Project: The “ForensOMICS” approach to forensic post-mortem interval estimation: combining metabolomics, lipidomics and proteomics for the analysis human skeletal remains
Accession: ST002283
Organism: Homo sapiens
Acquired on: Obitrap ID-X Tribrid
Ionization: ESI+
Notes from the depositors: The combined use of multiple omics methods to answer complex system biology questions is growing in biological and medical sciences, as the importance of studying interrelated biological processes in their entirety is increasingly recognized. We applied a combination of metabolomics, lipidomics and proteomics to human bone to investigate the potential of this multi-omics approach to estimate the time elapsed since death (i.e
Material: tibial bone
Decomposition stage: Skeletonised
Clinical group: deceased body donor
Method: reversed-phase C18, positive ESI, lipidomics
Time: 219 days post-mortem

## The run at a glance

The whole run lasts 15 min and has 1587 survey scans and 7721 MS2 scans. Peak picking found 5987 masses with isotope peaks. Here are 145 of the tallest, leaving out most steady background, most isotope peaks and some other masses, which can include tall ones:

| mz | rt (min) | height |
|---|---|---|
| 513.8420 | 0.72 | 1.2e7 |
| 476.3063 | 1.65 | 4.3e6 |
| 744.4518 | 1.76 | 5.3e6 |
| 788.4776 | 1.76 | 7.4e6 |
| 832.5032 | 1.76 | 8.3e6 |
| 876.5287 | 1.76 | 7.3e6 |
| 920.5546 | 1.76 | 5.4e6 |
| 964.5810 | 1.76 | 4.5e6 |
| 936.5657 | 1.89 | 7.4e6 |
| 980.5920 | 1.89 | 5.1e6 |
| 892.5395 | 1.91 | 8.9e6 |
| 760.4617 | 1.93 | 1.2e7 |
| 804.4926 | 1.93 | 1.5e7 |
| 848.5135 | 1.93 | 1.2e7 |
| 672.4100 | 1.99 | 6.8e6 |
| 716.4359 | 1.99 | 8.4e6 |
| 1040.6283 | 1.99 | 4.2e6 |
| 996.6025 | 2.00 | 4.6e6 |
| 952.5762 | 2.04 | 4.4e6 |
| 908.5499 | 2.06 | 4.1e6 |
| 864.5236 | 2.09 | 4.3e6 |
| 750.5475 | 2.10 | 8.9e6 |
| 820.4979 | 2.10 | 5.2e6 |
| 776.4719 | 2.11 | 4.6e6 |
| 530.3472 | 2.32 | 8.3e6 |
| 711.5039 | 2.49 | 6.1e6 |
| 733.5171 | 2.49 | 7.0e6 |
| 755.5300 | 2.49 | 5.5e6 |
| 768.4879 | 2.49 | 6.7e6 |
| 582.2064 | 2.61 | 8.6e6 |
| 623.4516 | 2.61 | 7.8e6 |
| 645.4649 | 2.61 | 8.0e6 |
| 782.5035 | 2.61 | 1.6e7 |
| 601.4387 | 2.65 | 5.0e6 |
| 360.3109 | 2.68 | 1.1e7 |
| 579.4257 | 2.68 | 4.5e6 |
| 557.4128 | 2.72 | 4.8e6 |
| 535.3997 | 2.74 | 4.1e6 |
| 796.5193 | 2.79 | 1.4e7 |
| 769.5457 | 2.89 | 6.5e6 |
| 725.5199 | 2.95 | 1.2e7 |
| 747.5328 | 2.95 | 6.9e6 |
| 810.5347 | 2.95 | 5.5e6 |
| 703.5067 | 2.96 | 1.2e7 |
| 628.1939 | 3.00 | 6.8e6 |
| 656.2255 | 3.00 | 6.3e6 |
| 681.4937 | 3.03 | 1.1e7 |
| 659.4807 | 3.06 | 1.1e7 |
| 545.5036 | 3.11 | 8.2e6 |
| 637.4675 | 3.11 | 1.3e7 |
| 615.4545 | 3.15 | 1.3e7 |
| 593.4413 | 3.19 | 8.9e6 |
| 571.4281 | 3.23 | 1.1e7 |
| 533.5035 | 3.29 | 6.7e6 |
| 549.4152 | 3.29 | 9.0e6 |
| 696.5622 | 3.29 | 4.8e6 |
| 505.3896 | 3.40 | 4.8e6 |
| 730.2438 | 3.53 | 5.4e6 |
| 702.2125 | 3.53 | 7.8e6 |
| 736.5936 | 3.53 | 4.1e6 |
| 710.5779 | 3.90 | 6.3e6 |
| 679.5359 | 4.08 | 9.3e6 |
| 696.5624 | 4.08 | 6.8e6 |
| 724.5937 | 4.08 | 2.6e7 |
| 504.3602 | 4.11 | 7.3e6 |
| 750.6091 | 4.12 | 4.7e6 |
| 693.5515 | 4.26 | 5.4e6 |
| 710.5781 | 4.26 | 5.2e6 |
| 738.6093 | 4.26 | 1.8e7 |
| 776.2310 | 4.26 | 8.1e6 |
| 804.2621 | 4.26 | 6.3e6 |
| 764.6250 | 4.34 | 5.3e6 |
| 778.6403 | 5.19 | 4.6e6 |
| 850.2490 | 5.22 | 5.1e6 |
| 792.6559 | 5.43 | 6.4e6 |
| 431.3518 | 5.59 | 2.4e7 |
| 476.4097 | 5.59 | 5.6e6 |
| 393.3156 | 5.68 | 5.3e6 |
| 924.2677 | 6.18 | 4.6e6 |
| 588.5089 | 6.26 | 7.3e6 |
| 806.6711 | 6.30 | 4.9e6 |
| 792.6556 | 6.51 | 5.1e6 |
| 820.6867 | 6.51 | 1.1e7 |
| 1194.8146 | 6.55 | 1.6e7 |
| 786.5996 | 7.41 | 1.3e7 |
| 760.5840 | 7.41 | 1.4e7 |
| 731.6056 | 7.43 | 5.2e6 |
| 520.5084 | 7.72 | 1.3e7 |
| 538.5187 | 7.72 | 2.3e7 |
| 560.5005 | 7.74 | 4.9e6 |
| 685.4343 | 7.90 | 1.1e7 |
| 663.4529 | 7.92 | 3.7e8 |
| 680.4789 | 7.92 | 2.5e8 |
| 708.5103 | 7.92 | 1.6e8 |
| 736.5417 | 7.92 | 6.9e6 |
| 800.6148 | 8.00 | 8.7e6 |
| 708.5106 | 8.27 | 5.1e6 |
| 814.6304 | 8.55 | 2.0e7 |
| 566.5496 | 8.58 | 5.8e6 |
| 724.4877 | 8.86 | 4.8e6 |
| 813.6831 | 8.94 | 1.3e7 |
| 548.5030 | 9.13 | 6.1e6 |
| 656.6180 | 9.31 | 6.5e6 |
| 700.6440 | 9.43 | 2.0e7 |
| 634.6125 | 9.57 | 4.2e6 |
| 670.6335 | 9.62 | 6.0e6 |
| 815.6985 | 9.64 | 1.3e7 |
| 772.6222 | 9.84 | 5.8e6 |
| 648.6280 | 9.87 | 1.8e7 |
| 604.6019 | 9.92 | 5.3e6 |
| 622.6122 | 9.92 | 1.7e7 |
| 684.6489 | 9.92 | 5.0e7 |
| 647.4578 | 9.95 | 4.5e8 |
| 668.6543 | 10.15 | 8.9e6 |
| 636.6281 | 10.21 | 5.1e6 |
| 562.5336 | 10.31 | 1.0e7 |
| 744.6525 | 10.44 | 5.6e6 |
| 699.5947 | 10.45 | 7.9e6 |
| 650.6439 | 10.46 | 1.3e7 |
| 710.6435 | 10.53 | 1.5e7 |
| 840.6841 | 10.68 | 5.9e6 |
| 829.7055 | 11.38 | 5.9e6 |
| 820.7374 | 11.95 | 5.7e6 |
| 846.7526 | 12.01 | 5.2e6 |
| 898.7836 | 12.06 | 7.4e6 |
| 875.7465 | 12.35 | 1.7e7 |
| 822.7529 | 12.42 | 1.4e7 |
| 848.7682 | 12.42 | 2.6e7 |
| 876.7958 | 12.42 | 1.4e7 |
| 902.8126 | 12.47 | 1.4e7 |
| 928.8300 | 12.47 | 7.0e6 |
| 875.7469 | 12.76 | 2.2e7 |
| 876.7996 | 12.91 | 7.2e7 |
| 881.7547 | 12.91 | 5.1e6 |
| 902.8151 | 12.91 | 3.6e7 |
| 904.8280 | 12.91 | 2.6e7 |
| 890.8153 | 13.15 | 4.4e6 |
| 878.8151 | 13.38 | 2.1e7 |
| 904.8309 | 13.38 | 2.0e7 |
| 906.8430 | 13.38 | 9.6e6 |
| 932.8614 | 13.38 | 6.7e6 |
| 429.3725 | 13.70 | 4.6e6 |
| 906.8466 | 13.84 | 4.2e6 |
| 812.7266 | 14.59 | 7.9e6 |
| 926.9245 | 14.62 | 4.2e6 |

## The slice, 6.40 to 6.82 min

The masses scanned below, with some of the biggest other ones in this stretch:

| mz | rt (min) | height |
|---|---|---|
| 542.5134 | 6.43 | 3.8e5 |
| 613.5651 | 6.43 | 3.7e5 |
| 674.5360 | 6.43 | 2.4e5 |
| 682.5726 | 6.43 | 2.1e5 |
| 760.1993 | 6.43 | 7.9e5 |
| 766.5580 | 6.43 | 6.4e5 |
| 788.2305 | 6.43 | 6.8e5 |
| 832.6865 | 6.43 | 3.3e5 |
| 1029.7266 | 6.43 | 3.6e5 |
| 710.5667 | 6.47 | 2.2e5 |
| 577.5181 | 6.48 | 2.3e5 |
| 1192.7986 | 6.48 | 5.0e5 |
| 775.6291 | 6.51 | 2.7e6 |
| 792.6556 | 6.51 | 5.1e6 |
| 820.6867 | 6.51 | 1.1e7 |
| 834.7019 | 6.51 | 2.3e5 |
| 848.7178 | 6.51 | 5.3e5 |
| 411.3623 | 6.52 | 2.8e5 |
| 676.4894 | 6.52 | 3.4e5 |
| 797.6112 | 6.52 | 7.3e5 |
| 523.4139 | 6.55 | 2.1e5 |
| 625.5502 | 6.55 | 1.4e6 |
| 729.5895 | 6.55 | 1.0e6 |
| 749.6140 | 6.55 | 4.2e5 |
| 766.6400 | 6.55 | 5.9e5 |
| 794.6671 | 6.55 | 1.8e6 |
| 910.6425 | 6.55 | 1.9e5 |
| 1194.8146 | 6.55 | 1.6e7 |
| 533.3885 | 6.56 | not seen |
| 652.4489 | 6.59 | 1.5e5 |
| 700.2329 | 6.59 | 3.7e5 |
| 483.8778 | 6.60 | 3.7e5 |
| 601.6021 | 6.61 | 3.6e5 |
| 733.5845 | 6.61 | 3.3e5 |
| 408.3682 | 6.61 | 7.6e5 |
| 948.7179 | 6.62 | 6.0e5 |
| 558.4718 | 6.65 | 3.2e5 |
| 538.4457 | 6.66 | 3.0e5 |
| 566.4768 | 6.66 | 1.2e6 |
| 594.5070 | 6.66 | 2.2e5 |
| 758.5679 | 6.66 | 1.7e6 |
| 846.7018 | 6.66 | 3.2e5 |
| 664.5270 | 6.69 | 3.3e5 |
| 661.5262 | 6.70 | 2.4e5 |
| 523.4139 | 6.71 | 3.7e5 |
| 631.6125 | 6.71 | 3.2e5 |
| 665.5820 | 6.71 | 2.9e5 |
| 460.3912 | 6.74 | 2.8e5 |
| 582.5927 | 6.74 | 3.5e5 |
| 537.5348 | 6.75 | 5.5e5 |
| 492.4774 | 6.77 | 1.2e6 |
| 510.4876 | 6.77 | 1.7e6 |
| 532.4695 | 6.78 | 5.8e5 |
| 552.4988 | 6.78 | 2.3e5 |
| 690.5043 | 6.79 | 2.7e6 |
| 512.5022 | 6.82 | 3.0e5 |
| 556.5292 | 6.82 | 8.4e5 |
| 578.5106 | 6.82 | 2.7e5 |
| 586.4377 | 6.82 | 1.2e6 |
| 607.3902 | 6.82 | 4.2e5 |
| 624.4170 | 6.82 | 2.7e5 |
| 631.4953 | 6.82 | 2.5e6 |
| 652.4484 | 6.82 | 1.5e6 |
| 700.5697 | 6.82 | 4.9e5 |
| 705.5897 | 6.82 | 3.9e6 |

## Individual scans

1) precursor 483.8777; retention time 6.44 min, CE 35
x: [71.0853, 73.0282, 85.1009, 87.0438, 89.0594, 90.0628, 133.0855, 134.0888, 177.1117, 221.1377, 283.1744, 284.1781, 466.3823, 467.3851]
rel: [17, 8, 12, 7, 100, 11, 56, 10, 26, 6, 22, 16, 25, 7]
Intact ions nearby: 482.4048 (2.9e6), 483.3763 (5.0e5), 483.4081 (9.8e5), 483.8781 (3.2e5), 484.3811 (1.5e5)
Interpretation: Low-mass fragments fit 89.0594 C4H9O2+, 87.0438 C4H7O2+, 85.1009 C6H13+, 73.0282 C3H5O2+, 71.0853 C5H11+. Possible markers: 89.0594 (polyethylene glycol unit). The spectrum may be mixed.

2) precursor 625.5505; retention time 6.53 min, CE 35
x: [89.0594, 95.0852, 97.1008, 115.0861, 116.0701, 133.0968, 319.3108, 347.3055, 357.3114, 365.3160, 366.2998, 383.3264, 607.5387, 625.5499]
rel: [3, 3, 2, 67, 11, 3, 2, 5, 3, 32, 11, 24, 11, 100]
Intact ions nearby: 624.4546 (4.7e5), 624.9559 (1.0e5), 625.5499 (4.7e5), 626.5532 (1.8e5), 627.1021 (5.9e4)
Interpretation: Likely formula C37H72N2O5 ([M+H]+, ion C37H73N2O5+). Class: Carboxylic acids and derivatives.
Annotated peaks:
  95.0852: C7H11+
  115.0861: C5H11N2O+
  116.0701: C5H10NO2+
  357.3114: C20H41N2O3+
  365.3160: C22H41N2O2+
  366.2998: C22H40NO3+
  383.3264: C22H43N2O3+
  607.5387: C37H71N2O4+ (H2O lost)
  625.5499: C37H73N2O5+ (precursor)
Structure candidates for C37H72N2O5 [M+H]+, most likely first:
  Ornithine-containing lipid, CC(C)CCCCCCCCCCCC(=O)OC(CCCCCCCCCCCC(C)C)CC(=O)NC(CCCN)C(=O)O 0.13
  none of these 0.87

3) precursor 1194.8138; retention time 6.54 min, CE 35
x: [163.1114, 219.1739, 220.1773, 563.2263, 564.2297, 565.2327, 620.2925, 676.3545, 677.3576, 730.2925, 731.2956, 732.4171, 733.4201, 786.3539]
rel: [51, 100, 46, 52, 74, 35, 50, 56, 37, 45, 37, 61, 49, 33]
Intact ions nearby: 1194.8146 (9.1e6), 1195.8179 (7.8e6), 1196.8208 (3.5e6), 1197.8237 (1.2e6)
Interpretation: Ion formula probably C73H112NO12+. Another ion of the same compound would help confirm this.

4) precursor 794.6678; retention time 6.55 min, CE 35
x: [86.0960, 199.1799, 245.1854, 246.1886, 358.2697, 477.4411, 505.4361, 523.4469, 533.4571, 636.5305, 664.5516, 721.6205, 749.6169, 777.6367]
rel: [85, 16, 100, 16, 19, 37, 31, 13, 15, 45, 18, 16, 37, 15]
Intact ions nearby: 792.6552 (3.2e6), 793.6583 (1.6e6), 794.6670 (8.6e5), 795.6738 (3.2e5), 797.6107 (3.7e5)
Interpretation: Low-mass fragments fit 86.0960 C5H12N+. Possible markers: 86.0960 (leucine or isoleucine immonium).

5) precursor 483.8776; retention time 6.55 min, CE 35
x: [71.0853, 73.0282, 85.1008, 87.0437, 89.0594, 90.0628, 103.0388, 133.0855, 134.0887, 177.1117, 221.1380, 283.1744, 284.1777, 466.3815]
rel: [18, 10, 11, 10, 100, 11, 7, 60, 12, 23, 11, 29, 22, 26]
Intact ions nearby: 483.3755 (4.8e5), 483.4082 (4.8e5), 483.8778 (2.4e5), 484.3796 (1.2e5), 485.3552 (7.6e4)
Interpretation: Low-mass fragments fit 103.0388 C4H7O3+, 89.0594 C4H9O2+, 87.0437 C4H7O2+, 85.1008 C6H13+, 73.0282 C3H5O2+, 71.0853 C5H11+. Possible markers: 89.0594 (polyethylene glycol unit). The spectrum may be mixed.

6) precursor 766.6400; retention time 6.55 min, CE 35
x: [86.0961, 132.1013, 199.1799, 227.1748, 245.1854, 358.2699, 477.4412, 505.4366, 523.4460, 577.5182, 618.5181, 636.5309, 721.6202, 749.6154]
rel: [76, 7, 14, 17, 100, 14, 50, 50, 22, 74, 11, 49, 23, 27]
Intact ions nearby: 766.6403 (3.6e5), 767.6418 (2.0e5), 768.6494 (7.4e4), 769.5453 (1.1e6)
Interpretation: Ion formula probably C43H84N5O6+.
Annotated peaks:
  86.0961: C5H12N+
  132.1013: C6H14NO2+
  199.1799: C11H23N2O+
  227.1748: C12H23N2O2+
  245.1854: C12H25N2O3+
  358.2699: C18H36N3O4+
  477.4412: C30H57N2O2+
  505.4366: C31H57N2O3+
  523.4460: C31H59N2O4+
  577.5182: C37H69O4+
  618.5181: C37H68N3O4+
  721.6202: C42H81N4O5+ (CH3NO lost)
  749.6154: C43H81N4O6+ (NH3 lost)

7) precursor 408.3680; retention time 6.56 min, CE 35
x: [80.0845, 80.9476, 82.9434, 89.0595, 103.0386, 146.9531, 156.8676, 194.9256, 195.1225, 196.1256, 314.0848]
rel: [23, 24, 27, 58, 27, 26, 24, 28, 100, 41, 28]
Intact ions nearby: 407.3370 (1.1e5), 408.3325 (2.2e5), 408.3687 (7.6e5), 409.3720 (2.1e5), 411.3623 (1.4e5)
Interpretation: Ion formula probably C22H50NO5+. The call may need more than this one scan.

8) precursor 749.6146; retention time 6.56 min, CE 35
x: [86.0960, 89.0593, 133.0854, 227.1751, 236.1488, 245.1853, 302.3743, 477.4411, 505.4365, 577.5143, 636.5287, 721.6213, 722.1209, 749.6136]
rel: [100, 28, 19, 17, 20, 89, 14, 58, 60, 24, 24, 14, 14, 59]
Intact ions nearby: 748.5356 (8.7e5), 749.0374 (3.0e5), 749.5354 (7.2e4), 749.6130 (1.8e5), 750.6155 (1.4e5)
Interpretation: Elutes with scan 6, whose fragments include this mass, so it may be a piece broken off in the ion source. Without that clue: Low-mass fragments fit 89.0593 C4H9O2+, 86.0960 C5H12N+. Possible markers: 89.0593 (polyethylene glycol unit), 86.0960 (leucine or isoleucine immonium). The spectrum may be mixed.

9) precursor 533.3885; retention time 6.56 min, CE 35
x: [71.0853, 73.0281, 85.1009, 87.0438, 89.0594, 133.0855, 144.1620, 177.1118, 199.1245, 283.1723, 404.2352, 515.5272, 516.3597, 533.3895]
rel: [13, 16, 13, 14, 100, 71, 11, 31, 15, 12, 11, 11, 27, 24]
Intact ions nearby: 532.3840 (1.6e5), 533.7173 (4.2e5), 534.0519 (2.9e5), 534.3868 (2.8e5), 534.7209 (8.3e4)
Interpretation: Low-mass fragments fit 89.0594 C4H9O2+, 87.0438 C4H7O2+, 85.1009 C6H13+, 73.0281 C3H5O2+, 71.0853 C5H11+. Possible markers: 89.0594 (polyethylene glycol unit).

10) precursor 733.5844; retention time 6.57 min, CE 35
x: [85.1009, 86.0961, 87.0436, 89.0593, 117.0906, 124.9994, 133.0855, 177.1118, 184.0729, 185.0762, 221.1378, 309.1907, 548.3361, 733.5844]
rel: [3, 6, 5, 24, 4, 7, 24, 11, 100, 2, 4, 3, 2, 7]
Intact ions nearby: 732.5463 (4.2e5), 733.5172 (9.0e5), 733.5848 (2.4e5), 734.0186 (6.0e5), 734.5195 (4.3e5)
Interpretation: Tentatively the lipid SM 35:1;O3 (C40H81N2O7P, [M+H]+). The spectrum may be mixed.
Annotated peaks:
  86.0961: C5H12N+
  87.0436: C4H7O2+
  124.9994: C2H6O4P+
  184.0729: C5H15NO4P+
  733.5844: C40H82N2O7P+ (precursor)

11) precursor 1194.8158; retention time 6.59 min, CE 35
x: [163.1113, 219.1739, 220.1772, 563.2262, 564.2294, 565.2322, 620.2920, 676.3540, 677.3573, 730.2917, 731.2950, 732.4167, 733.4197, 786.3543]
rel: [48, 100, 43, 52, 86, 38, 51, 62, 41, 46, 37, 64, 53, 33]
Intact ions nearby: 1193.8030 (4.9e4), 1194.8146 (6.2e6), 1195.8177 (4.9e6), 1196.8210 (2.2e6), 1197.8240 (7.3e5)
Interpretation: Ion formula probably C73H112NO12+. Another ion of the same compound would help confirm this.

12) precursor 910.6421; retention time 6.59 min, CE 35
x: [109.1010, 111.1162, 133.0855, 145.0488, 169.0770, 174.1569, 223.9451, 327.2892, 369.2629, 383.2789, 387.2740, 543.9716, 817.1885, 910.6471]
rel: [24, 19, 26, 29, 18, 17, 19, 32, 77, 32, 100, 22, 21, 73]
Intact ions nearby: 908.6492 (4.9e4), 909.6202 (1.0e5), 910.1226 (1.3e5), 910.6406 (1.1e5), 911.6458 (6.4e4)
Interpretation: Low-mass fragments fit 111.1162 C8H15+, 109.1010 C8H13+. The spectrum may be mixed.

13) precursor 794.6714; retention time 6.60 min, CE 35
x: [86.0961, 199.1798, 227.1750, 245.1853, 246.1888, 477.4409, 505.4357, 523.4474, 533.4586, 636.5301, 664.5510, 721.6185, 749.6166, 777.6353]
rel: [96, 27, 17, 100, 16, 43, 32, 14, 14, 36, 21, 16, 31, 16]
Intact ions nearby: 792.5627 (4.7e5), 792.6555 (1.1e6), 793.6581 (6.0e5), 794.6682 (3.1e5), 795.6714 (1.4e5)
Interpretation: Low-mass fragments fit 86.0961 C5H12N+.

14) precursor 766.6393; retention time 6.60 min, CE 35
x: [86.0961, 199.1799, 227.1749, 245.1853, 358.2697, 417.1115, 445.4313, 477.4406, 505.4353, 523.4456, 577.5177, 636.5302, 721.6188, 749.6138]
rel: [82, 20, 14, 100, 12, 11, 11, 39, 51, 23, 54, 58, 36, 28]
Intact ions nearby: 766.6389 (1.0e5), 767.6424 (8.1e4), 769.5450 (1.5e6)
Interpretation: Ion formula probably C43H84N5O6+.
Annotated peaks:
  86.0961: C5H12N+
  199.1799: C11H23N2O+
  227.1749: C12H23N2O2+
  245.1853: C12H25N2O3+
  358.2697: C18H36N3O4+
  477.4406: C30H57N2O2+
  505.4353: C31H57N2O3+
  523.4456: C31H59N2O4+
  577.5177: C37H69O4+
  636.5302: C37H70N3O5+
  721.6188: C42H81N4O5+ (CH3NO lost)
  749.6138: C43H81N4O6+ (NH3 lost)

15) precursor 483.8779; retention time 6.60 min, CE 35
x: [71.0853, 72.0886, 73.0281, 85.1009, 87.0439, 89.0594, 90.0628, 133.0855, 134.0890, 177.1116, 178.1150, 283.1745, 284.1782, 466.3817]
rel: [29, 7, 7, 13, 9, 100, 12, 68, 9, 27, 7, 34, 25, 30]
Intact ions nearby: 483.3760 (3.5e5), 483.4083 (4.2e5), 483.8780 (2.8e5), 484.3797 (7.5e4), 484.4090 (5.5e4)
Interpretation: Low-mass fragments fit 89.0594 C4H9O2+, 87.0439 C4H7O2+, 85.1009 C6H13+, 73.0281 C3H5O2+, 71.0853 C5H11+. Possible markers: 89.0594 (polyethylene glycol unit). The spectrum may be mixed.

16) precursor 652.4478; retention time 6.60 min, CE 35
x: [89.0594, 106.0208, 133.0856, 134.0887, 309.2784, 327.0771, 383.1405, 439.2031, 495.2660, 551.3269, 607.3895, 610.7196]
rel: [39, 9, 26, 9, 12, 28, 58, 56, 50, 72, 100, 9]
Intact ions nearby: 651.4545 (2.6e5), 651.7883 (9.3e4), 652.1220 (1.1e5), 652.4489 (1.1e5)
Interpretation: Losses from the precursor: C2H7N to 607.3895. Low-mass fragments fit 89.0594 C4H9O2+. Possible markers: 89.0594 (polyethylene glycol unit).

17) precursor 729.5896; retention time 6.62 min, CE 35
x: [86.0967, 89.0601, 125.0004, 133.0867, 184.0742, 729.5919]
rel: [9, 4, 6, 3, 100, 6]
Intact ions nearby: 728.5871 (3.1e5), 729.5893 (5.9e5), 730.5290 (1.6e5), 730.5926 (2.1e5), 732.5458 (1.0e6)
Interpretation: SM 36:2;O2, C41H81N2O6P, [M+H]+; sphingomyelin by its class-specific fragments.
Annotated peaks:
  86.0967: C5H12N+
  125.0004: C2H6O4P+
  729.5919: C41H82N2O6P+ (precursor)

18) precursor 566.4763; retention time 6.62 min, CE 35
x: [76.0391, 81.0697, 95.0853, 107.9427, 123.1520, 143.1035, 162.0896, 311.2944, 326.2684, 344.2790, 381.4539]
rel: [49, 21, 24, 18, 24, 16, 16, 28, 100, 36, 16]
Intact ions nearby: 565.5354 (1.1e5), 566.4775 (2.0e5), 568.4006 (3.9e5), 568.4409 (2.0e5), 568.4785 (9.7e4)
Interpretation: Likely formula C34H63NO5 ([M+H]+, ion C34H64NO5+).
Annotated peaks:
  76.0391: C2H6NO2+
  81.0697: C6H9+
  95.0853: C7H11+
  311.2944: C20H39O2+
  326.2684: C19H36NO3+
  344.2790: C19H38NO4+
Structure candidates for C34H63NO5 [M+H]+, most likely first:
  CC(C)CCCCCCCC=CCCC(=O)OC(CCCCCCCCCCCC(C)C)CC(=O)NCC(=O)O 0.17
  CCCCCC=CCCCCCCCC(=O)OC(CCCCCCCC)CCCCCCCC(=O)NCC(=O)O 0.06
  2-[7-[(Z)-docos-13-enoyl]oxydecanoylamino]acetic acid, CCCCCCCCC=CCCCCCCCCCCCC(=O)OC(CCC)CCCCCC(=O)NCC(=O)O 0.06
  2-[[(Z)-9-decanoyloxydocos-13-enoyl]amino]acetic acid, CCCCCCCCC=CCCCC(CCCCCCCC(=O)NCC(=O)O)OC(=O)CCCCCCCCC 0.05
  2-[9-[(Z)-tridec-9-enoyl]oxynonadecanoylamino]acetic acid, CCCC=CCCCCCCCC(=O)OC(CCCCCCCCCC)CCCCCCCC(=O)NCC(=O)O 0.05
  none of these 0.61

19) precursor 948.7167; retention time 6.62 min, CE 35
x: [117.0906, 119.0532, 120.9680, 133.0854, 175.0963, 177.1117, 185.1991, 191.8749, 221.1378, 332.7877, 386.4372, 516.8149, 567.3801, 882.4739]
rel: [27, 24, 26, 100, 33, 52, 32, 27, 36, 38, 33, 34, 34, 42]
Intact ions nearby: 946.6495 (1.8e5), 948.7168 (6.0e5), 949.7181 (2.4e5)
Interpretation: Low-mass fragments fit 117.0906 C6H13O2+.

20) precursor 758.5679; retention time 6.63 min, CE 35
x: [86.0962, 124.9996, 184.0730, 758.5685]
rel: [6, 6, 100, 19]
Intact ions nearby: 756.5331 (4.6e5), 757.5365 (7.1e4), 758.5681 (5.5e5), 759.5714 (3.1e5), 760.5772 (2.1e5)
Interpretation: Lipid: PC 34:2 (C42H80NO8P, [M+H]+).
Annotated peaks:
  86.0962: C5H12N+
  124.9996: C2H6O4P+
  184.0730: C5H15NO4P+
  758.5685: C42H81NO8P+ (precursor)

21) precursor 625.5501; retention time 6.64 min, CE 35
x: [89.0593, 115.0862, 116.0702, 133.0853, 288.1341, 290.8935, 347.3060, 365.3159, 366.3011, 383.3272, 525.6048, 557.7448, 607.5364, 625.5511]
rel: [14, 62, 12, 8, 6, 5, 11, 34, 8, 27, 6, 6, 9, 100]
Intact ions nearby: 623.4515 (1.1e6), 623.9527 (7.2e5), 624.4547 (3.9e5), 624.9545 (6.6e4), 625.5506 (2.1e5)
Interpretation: Likely formula C37H72N2O5 ([M+H]+, ion C37H73N2O5+). Class: Carboxylic acids and derivatives.
Annotated peaks:
  115.0862: C5H11N2O+
  116.0702: C5H10NO2+
  365.3159: C22H41N2O2+
  383.3272: C22H43N2O3+
  625.5511: C37H73N2O5+ (precursor)
Structure candidates for C37H72N2O5 [M+H]+, most likely first:
  Ornithine-containing lipid, CC(C)CCCCCCCCCCCC(=O)OC(CCCCCCCCCCCC(C)C)CC(=O)NC(CCCN)C(=O)O 0.13
  none of these 0.87

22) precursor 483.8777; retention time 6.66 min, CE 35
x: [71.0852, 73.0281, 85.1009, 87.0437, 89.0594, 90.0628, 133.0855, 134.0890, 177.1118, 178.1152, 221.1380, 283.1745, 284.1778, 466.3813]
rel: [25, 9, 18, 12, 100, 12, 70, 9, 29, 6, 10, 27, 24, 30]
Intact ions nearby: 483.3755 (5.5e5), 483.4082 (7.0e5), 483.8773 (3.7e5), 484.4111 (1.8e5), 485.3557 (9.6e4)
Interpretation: Low-mass fragments fit 89.0594 C4H9O2+, 87.0437 C4H7O2+, 85.1009 C6H13+, 73.0281 C3H5O2+, 71.0852 C5H11+. Possible markers: 89.0594 (polyethylene glycol unit). The spectrum may be mixed.

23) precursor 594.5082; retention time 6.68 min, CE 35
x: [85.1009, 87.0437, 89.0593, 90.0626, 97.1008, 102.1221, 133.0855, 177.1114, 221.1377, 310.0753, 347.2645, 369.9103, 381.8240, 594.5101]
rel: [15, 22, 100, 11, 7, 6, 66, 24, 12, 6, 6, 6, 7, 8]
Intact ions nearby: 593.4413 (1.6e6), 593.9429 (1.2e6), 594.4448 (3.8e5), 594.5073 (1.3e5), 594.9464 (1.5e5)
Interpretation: Likely formula C36H64O5 ([M+NH4]+, ion C36H68NO5+). This scan alone may not settle the call. The spectrum may be mixed.
Annotated peaks:
  85.1009: C6H13+
  87.0437: C4H7O2+
  97.1008: C7H13+
  594.5101: C36H68NO5+ (precursor)

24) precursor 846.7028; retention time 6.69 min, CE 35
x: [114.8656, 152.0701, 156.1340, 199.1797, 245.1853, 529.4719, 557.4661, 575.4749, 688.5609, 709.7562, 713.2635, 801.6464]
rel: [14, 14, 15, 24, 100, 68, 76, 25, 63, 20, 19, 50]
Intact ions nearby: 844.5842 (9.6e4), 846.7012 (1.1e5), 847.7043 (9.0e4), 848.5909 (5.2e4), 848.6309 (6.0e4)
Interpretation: Losses from the precursor: C2H7N to 801.6464. Low-mass fragments fit 152.0701 C8H10NO2+.

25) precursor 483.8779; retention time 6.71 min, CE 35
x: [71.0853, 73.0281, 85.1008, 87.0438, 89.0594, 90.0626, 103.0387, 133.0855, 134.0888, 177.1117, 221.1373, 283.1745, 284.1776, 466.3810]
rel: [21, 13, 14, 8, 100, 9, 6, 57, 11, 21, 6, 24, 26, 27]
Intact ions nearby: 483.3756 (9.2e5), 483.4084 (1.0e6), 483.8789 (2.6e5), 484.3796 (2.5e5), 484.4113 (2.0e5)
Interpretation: Low-mass fragments fit 103.0387 C4H7O3+, 89.0594 C4H9O2+, 87.0438 C4H7O2+, 85.1008 C6H13+, 73.0281 C3H5O2+, 71.0853 C5H11+. Possible markers: 89.0594 (polyethylene glycol unit). The spectrum may be mixed.

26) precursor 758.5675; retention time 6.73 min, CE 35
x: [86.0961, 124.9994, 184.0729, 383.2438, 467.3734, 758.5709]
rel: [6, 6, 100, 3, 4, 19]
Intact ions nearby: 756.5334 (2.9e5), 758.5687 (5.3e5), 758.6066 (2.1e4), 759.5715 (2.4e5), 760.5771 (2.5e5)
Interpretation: PC 34:2, C42H80NO8P, [M+H]+; phosphatidylcholine by its class-specific fragments. Only the total of carbons and double bonds is known.
Annotated peaks:
  86.0961: C5H12N+
  124.9994: C2H6O4P+
  184.0729: C5H15NO4P+
  467.3734: C28H51O5+
  758.5709: C42H81NO8P+ (precursor)

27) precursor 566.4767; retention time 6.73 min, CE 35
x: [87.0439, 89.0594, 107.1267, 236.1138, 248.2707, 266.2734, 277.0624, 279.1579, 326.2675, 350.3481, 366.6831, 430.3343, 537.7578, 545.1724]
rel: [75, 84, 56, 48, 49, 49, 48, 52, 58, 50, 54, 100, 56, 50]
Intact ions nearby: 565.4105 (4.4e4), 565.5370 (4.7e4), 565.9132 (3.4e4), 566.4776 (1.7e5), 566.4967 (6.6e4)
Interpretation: Ion formula probably C34H64NO5+. This scan alone may not settle the call. Much of the strong signal is not assigned to this ion.

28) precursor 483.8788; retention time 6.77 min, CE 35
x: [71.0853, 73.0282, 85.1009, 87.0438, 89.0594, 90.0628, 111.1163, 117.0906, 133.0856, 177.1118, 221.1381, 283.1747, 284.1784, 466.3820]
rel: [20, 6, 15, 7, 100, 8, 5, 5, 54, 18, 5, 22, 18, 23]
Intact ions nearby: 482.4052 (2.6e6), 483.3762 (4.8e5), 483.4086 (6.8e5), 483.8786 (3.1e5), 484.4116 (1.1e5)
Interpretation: Low-mass fragments fit 117.0906 C6H13O2+, 111.1163 C8H15+, 89.0594 C4H9O2+, 87.0438 C4H7O2+, 85.1009 C6H13+, 73.0282 C3H5O2+, 71.0853 C5H11+. Possible markers: 89.0594 (polyethylene glycol unit). The spectrum may be mixed.

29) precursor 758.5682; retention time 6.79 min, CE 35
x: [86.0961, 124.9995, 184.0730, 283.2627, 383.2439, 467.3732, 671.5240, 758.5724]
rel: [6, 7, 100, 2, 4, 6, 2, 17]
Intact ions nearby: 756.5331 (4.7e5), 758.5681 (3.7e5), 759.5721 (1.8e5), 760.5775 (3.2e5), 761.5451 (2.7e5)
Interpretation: PC 34:2, C42H80NO8P, [M+H]+; phosphatidylcholine by its class-specific fragments.
Annotated peaks:
  86.0961: C5H12N+
  124.9995: C2H6O4P+
  184.0730: C5H15NO4P+
  467.3732: C28H51O5+
  758.5724: C42H81NO8P+ (precursor)

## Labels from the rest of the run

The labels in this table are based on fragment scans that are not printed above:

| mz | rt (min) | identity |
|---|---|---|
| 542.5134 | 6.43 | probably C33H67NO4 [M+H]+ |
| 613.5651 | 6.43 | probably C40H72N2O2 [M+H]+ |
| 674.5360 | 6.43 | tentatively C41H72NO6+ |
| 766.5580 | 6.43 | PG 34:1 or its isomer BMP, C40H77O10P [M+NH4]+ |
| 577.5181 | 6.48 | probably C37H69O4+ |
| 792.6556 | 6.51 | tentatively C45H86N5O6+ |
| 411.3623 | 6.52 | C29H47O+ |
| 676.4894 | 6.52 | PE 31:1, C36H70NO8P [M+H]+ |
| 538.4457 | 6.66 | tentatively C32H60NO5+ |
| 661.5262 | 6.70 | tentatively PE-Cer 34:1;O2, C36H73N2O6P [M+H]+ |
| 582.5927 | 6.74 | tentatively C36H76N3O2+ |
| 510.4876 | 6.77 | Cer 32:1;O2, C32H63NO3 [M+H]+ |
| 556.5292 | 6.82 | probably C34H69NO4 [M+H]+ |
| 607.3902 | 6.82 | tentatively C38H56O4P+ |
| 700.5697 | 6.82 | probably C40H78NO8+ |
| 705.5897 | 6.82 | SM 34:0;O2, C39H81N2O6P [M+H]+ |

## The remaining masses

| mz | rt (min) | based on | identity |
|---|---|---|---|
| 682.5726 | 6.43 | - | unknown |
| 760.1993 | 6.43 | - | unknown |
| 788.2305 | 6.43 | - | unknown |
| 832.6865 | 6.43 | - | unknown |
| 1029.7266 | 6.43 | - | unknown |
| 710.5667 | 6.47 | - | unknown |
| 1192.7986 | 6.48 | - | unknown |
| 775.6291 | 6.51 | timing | probably [M+H]+ of the molecule that gives 792.6556 (tentatively C45H82N4O6) |
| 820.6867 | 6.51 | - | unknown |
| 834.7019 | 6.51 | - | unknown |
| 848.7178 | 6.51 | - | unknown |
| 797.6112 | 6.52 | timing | probably [M+Na]+ of the molecule that gives 792.6556 (tentatively C45H82N4O6) |
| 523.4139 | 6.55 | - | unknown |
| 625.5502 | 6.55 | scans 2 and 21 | probably C37H72N2O5 [M+H]+ |
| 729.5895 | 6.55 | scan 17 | SM 36:2;O2, C41H81N2O6P [M+H]+ |
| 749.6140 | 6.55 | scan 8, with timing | probably an in-source fragment of the molecule that gives 766.6400 (tentatively C43H84N5O6+) |
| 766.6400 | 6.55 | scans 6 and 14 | tentatively C43H84N5O6+ |
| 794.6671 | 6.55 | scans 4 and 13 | unknown |
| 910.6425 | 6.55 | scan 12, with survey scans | probably an isotope peak of 908.6486 |
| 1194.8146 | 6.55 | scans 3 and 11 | tentatively C73H112NO12+ |
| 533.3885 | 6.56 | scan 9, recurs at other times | unknown (perhaps background, or a peak's tail) |
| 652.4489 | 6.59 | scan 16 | unknown |
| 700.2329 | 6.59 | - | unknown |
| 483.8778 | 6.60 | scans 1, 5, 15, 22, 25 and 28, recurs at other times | unknown (perhaps background, or a peak's tail) |
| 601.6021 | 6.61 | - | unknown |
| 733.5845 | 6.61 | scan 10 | tentatively SM 35:1;O3, C40H81N2O7P [M+H]+ (the spectrum may be mixed) |
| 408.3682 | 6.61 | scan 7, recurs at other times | tentatively C22H50NO5+ (perhaps background, or a peak's tail) |
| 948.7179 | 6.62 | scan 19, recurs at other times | unknown (perhaps background, or a peak's tail) |
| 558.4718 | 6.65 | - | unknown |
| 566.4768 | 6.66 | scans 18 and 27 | probably C34H63NO5 [M+H]+ |
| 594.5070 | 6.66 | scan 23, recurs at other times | probably C36H64O5 [M+NH4]+ (the spectrum may be mixed) (perhaps background, or a peak's tail) |
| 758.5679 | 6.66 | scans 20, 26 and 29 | PC 34:2, C42H80NO8P [M+H]+ |
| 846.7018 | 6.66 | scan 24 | unknown |
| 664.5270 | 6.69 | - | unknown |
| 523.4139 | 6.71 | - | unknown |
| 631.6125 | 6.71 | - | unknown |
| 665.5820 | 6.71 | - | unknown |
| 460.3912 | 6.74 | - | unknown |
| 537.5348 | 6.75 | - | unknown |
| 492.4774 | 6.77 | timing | probably [M+H-H2O]+ of the molecule that gives 510.4876 (Cer 32:1;O2) |
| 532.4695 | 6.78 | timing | probably [M+Na]+ of the molecule that gives 510.4876 (Cer 32:1;O2) |
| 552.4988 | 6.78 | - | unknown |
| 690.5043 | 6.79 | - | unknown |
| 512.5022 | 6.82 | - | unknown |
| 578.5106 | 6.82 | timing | probably [M+Na]+ of the molecule that gives 556.5292 (C34H69NO4) |
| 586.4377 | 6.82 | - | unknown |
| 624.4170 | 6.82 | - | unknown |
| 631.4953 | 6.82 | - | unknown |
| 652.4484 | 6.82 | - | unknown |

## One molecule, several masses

- At 6.51 min, 3 masses probably come from one molecule, C45H82N4O6: 792.6556 [M+NH4]+, 775.6291 [M+H]+ and 797.6112 [M+Na]+.
- At 6.77 min, 3 masses probably come from one molecule, Cer 32:1;O2 (C32H63NO3): 510.4876 [M+H]+, 532.4695 [M+Na]+ and 492.4774 [M+H-H2O]+.
- At 6.82 min, 2 masses probably come from one molecule, C34H69NO4: 556.5292 [M+H]+ and 578.5106 [M+Na]+.